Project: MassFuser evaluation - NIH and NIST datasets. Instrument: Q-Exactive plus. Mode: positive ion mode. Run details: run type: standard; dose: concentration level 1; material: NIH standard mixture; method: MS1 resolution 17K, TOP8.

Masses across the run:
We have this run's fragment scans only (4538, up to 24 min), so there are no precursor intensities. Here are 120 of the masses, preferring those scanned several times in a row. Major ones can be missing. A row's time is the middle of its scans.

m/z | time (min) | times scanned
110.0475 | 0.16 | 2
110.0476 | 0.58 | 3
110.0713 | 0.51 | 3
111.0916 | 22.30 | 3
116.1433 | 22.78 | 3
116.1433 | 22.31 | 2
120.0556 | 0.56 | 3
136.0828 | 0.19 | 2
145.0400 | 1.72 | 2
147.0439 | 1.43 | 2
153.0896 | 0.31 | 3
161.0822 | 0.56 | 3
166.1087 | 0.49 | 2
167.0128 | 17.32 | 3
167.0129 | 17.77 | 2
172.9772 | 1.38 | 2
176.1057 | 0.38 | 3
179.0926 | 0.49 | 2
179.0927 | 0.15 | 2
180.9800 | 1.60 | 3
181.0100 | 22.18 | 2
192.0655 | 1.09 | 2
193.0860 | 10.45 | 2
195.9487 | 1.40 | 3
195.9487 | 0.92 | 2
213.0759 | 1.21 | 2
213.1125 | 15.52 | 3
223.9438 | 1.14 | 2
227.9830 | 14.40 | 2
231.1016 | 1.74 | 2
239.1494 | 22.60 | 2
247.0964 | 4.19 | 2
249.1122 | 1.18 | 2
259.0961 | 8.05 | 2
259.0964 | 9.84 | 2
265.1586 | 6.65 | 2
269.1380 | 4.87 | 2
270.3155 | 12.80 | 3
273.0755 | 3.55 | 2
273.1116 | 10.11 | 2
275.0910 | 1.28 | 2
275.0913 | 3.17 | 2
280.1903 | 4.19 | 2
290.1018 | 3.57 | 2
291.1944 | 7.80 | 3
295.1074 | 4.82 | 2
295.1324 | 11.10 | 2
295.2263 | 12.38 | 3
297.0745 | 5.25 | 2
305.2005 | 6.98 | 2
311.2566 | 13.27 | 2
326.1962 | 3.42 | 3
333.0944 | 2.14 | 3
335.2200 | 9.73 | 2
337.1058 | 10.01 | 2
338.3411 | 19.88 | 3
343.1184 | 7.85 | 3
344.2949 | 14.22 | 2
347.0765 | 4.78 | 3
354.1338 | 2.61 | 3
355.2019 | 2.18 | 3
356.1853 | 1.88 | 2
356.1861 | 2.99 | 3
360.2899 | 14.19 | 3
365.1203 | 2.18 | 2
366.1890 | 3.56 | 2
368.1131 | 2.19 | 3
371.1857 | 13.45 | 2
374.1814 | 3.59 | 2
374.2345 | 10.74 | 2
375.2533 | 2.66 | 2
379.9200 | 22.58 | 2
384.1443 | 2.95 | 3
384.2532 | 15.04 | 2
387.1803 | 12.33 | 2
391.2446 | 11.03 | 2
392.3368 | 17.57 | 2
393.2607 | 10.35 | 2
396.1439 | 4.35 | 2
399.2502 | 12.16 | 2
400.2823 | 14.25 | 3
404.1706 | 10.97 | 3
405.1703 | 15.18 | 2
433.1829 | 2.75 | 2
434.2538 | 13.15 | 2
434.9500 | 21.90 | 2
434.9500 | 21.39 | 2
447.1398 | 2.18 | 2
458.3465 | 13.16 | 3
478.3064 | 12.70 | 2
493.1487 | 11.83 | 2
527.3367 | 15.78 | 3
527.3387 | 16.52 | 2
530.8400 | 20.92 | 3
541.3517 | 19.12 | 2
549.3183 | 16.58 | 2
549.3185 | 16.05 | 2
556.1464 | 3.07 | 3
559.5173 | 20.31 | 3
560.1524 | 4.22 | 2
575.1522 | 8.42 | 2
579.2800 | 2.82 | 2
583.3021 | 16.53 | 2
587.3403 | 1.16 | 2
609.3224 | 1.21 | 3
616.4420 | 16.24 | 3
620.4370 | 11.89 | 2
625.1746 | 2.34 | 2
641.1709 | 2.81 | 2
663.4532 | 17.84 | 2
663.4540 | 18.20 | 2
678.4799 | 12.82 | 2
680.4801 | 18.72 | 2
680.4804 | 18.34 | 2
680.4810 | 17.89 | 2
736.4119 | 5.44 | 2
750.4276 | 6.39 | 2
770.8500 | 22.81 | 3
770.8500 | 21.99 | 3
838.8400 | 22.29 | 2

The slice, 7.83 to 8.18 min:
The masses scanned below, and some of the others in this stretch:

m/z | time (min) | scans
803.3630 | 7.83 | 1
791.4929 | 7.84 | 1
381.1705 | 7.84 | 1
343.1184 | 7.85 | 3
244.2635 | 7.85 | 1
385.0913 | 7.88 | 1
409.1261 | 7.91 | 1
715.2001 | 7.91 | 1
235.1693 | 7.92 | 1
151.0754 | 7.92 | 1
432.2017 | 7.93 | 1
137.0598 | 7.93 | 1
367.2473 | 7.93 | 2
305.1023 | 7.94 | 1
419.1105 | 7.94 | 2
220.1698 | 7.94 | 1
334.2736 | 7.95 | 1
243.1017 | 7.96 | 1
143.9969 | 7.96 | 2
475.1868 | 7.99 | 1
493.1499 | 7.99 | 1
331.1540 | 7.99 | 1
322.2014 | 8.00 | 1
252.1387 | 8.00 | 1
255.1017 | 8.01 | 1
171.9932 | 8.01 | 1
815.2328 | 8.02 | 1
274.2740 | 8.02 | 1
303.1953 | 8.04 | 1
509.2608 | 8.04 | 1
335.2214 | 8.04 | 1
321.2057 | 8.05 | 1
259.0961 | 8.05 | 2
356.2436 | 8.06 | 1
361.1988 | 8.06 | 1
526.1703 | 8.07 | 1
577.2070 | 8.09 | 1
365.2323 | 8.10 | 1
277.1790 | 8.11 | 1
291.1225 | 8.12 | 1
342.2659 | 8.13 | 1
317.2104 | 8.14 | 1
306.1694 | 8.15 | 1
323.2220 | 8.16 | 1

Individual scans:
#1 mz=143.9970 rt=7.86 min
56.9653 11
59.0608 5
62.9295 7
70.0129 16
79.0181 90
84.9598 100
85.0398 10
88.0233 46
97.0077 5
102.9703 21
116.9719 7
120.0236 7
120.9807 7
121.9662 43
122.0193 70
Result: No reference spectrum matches. No formula scored well. Small ions: 79.0181 C5H3O+.

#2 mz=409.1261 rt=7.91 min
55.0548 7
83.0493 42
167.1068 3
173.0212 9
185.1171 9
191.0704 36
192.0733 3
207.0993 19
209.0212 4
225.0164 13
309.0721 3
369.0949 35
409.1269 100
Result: Assigned ions: 191.0704 C11H11O3+, 83.0493 C5H7O+. Likely CC=C(C)C(=O)OC(COc1c2occc2cc2ccc(=O)oc12)C(C)(C)O or a close isomer (C21H22O7, [M+Na]+). Likely class: Coumarins and derivatives.
Possible structures for C21H22O7 [M+Na]+ (probability):
- CC=C(C)C(=O)OC(COc1c2occc2cc2ccc(=O)oc12)C(C)(C)O, p=15%
- CC=C(C)C(=O)OC(COc1c2ccoc2cc2oc(=O)ccc12)C(C)(C)O, p=8%
- CC=C(C)C(=O)OC(C)(C)C(O)COc1c2occc2cc2ccc(=O)oc12, p=5%
- not listed, p=72%

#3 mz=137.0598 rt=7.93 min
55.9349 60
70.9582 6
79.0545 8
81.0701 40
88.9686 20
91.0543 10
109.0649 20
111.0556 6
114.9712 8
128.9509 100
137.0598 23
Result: Assigned ions: 109.0649 C7H9O+, 91.0543 C7H7+, 81.0701 C6H9+, 79.0545 C6H7+. The ion is C8H9O2+. Some main peaks are unassigned, so the spectrum may be mixed.

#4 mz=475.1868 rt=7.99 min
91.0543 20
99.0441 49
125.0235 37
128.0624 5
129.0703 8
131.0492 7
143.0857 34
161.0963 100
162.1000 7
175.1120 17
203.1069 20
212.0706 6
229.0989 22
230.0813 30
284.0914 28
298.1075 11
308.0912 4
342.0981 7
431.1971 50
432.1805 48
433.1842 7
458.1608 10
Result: Assigned ions: 431.1971 C26H27N2O4+, 161.0963 C11H13O+, 99.0441 C5H7O2+. Tentative composition C27H27N2O6+.

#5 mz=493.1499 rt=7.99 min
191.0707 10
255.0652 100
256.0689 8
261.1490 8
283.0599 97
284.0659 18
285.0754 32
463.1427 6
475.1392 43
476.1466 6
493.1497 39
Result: Tentatively COc1ccc(-c2coc3c4c(ccc3c2=O)OC(c2cc(OC)c(O)c(OC)c2)C(CO)O4)cc1 (C27H24O9, [M+H]+).
Possible structures for C27H24O9 [M+H]+ (probability):
- COc1ccc(-c2coc3c4c(ccc3c2=O)OC(c2cc(OC)c(O)c(OC)c2)C(CO)O4)cc1, p=68%
- not listed, p=32%

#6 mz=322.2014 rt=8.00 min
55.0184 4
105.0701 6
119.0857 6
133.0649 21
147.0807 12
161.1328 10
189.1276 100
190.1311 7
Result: Assigned ions: 189.1276 C13H17O+, 133.0649 C9H9O+. The ion is C18H28NO4+.

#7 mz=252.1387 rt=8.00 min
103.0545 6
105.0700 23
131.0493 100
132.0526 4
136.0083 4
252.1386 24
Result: Peaks explained: 131.0493 C9H7O+, 105.0700 C8H9+. The ion is C17H18NO+. Likely class: Cinnamic acids and derivatives.

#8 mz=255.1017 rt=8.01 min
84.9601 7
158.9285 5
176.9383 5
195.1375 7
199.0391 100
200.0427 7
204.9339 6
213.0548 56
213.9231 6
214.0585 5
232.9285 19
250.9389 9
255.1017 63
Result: Fragment formulas: 213.0548 C13H9O3+, 199.0391 C12H7O3+. Likely 3-(alpha,alpha-dimethylallyl)psoralen, C=CC(C)(C)c1cc2cc3ccoc3cc2oc1=O or a close isomer (C16H14O3, [M+H]+). Likely class: Coumarins and derivatives.
Possible structures for C16H14O3 [M+H]+ (probability):
- 3-(alpha,alpha-dimethylallyl)psoralen, C=CC(C)(C)c1cc2cc3ccoc3cc2oc1=O, p=37%
- not listed, p=63%

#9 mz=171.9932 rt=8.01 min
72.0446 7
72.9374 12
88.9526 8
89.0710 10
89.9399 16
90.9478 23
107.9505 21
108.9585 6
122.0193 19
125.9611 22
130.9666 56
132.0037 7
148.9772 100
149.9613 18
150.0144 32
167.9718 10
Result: Likely inorganic or metal-containing ion.

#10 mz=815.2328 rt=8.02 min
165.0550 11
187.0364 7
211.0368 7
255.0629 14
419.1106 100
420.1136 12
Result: Assigned ions: 419.1106 C22H20NaO7+, 255.0629 C13H12NaO4+. The ion is C44H40NaO14+. Likely class: Azaphilones.

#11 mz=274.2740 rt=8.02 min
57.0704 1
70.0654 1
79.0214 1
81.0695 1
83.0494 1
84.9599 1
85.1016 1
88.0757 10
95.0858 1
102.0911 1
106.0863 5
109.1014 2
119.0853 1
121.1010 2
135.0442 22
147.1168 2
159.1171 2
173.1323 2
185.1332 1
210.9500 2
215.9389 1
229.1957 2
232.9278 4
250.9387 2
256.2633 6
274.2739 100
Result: Fragments: 256.2633 C16H34NO+, 121.1010 C9H13+, 109.1014 C8H13+, 95.0858 C7H11+, 83.0494 C5H7O+, 57.0704 C4H9+. The ion is C16H36NO2+.

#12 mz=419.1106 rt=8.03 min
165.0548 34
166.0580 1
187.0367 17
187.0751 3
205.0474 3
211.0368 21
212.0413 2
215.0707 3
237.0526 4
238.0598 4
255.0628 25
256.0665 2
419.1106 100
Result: Fragment formulas: 255.0628 C13H12NaO4+, 237.0526 C13H10NaO3+, 215.0707 C13H11O3+, 211.0368 C11H8NaO3+, 187.0367 C9H8NaO3+, 165.0548 C9H9O3+. The ion is C22H20NaO7+. Likely class: Azaphilones.

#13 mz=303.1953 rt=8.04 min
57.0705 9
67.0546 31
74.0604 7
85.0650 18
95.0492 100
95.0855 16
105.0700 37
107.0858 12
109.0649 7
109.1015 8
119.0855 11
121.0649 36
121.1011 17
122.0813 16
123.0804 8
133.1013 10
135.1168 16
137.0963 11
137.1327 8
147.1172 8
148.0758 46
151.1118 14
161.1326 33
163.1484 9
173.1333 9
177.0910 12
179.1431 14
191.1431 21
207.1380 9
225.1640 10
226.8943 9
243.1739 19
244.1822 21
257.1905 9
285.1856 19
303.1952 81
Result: Fragment formulas: 105.0700 C8H9+, 95.0492 C6H7O+. The ion is C19H27O3+.

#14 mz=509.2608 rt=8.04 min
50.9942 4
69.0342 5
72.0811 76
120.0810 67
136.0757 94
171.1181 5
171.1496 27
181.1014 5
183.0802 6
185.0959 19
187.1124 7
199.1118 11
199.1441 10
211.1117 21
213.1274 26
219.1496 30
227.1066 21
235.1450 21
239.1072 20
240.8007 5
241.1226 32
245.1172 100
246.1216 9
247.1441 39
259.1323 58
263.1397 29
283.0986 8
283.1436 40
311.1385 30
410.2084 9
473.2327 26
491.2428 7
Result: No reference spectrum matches. Candidate ion formulas, none certain: C24H37N4O8+, score 0.11. Small ions: 171.1496 C9H19N2O+, 136.0757 C8H10NO+, 120.0810 C8H10N+, 72.0811 C4H10N+, 69.0342 C4H5O+. Possible markers: 136.0757 (tyrosine immonium), 120.0810 (phenylalanine immonium).

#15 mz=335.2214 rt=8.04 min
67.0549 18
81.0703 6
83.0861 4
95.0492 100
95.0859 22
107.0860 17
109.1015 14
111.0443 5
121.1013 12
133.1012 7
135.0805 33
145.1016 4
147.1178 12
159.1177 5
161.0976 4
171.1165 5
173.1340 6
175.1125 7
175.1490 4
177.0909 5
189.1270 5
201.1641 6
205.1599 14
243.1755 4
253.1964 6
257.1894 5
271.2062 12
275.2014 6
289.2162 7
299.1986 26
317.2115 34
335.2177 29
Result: Assigned ions: 317.2115 C20H29O3+, 135.0805 C9H11O+, 95.0859 C7H11+, 95.0492 C6H7O+. The ion is C20H31O4+.

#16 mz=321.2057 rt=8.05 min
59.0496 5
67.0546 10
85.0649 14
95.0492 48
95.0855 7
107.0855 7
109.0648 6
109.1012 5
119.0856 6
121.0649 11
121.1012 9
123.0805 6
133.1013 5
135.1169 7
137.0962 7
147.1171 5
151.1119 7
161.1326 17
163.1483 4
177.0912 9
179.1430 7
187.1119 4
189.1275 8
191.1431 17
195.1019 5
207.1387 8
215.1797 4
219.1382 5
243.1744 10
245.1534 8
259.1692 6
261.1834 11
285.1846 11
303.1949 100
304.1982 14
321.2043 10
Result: Assigned ions: 303.1949 C19H27O3+, 191.1431 C13H19O+, 161.1326 C12H17+, 95.0492 C6H7O+. The ion is C19H29O4+.

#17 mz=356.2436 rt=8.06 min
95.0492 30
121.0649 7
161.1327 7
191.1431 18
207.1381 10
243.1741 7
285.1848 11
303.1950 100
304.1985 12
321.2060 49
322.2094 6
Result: Assigned product ions: 321.2060 C19H29O4+, 303.1950 C19H27O3+, 285.1848 C19H25O2+, 207.1381 C13H19O2+, 191.1431 C13H19O+, 95.0492 C6H7O+. Ion C19H34NO5+, likely [M+NH4]+ of C19H30O5; structure open.

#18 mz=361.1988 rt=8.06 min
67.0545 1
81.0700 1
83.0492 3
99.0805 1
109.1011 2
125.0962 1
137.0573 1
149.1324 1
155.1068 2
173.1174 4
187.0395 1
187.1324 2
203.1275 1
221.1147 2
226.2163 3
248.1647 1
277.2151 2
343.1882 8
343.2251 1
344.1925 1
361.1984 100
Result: Appears at about the same time as scan 17, and the two masses fit one molecule, C19H30O5, as [M+NH4]+ there and [M+Na]+ here. So this ion is probably C19H30NaO5+.

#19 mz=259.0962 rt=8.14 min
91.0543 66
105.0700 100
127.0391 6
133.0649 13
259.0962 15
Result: Fragments: 133.0649 C9H9O+, 105.0700 C8H9+, 91.0543 C7H7+. Formula C15H14O4, ion [M+H]+. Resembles 2',4',6'-Trihydroxydihydrochalcone (O=C(CCc1ccccc1)c1c(O)cc(O)cc1O) but not peak for peak; possibly an isomer. Class: Phenylpropanoids and polyketides > Linear 1,3-diarylpropanoids.

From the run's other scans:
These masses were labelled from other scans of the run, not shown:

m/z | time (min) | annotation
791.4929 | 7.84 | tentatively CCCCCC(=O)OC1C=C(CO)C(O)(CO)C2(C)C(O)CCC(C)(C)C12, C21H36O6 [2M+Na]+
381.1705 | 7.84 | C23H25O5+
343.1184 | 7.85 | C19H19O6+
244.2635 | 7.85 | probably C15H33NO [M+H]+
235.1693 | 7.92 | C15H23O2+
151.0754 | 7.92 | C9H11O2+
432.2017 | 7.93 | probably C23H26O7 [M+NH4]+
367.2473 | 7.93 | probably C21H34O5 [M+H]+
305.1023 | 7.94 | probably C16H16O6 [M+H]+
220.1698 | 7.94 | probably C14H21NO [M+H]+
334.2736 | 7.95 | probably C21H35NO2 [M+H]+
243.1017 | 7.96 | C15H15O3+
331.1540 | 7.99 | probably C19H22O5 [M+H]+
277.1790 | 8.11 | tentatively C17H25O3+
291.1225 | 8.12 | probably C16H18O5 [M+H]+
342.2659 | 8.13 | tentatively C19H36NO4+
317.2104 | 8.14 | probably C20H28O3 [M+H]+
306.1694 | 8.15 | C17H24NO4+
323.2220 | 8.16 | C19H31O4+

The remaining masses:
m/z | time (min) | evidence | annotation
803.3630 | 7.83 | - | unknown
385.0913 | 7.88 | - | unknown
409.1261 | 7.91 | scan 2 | likely CC=C(C)C(=O)OC(COc1c2occc2cc2ccc(=O)oc12)C(C)(C)O or an isomer, C21H22O7 [M+Na]+
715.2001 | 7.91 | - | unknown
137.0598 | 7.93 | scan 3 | probably C8H9O2+ (the spectrum may be mixed)
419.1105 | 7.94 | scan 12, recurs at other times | C22H20NaO7+ (perhaps background, or a peak's tail)
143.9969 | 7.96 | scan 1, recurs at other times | unknown (perhaps background, or a peak's tail)
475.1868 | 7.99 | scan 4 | tentatively C27H27N2O6+
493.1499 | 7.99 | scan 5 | tentatively COc1ccc(-c2coc3c4c(ccc3c2=O)OC(c2cc(OC)c(O)c(OC)c2)C(CO)O4)cc1, C27H24O9 [M+H]+
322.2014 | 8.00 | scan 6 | C18H28NO4+
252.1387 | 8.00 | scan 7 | C17H18NO+
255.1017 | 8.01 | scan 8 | likely 3-(alpha,alpha-dimethylallyl)psoralen or an isomer, C16H14O3 [M+H]+
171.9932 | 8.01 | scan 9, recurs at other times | probably an inorganic or metal-containing ion (perhaps background, or a peak's tail)
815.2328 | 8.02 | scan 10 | C44H40NaO14+
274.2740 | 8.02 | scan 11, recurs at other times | probably C16H36NO2+ (perhaps background, or a peak's tail)
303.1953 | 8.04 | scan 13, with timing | probably [M+H-2H2O]+ of the molecule that gives 356.2436 (C19H30O5)
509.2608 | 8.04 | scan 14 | unknown
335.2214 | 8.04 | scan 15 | C20H31O4+
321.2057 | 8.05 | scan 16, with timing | probably [M+H-H2O]+ of the molecule that gives 356.2436 (C19H30O5)
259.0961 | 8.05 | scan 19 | tentatively 2',4',6'-Trihydroxydihydrochalcone or an isomer, C15H14O4 [M+H]+
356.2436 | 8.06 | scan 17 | probably C19H30O5 [M+NH4]+
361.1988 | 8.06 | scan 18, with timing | probably [M+Na]+ of the molecule that gives 356.2436 (C19H30O5)
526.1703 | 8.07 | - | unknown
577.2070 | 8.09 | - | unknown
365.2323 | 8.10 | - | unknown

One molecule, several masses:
- At 8.06 min, 4 masses probably come from one molecule, C19H30O5: 356.2436 [M+NH4]+, 361.1988 [M+Na]+, 321.2057 [M+H-H2O]+ and 303.1953 [M+H-2H2O]+.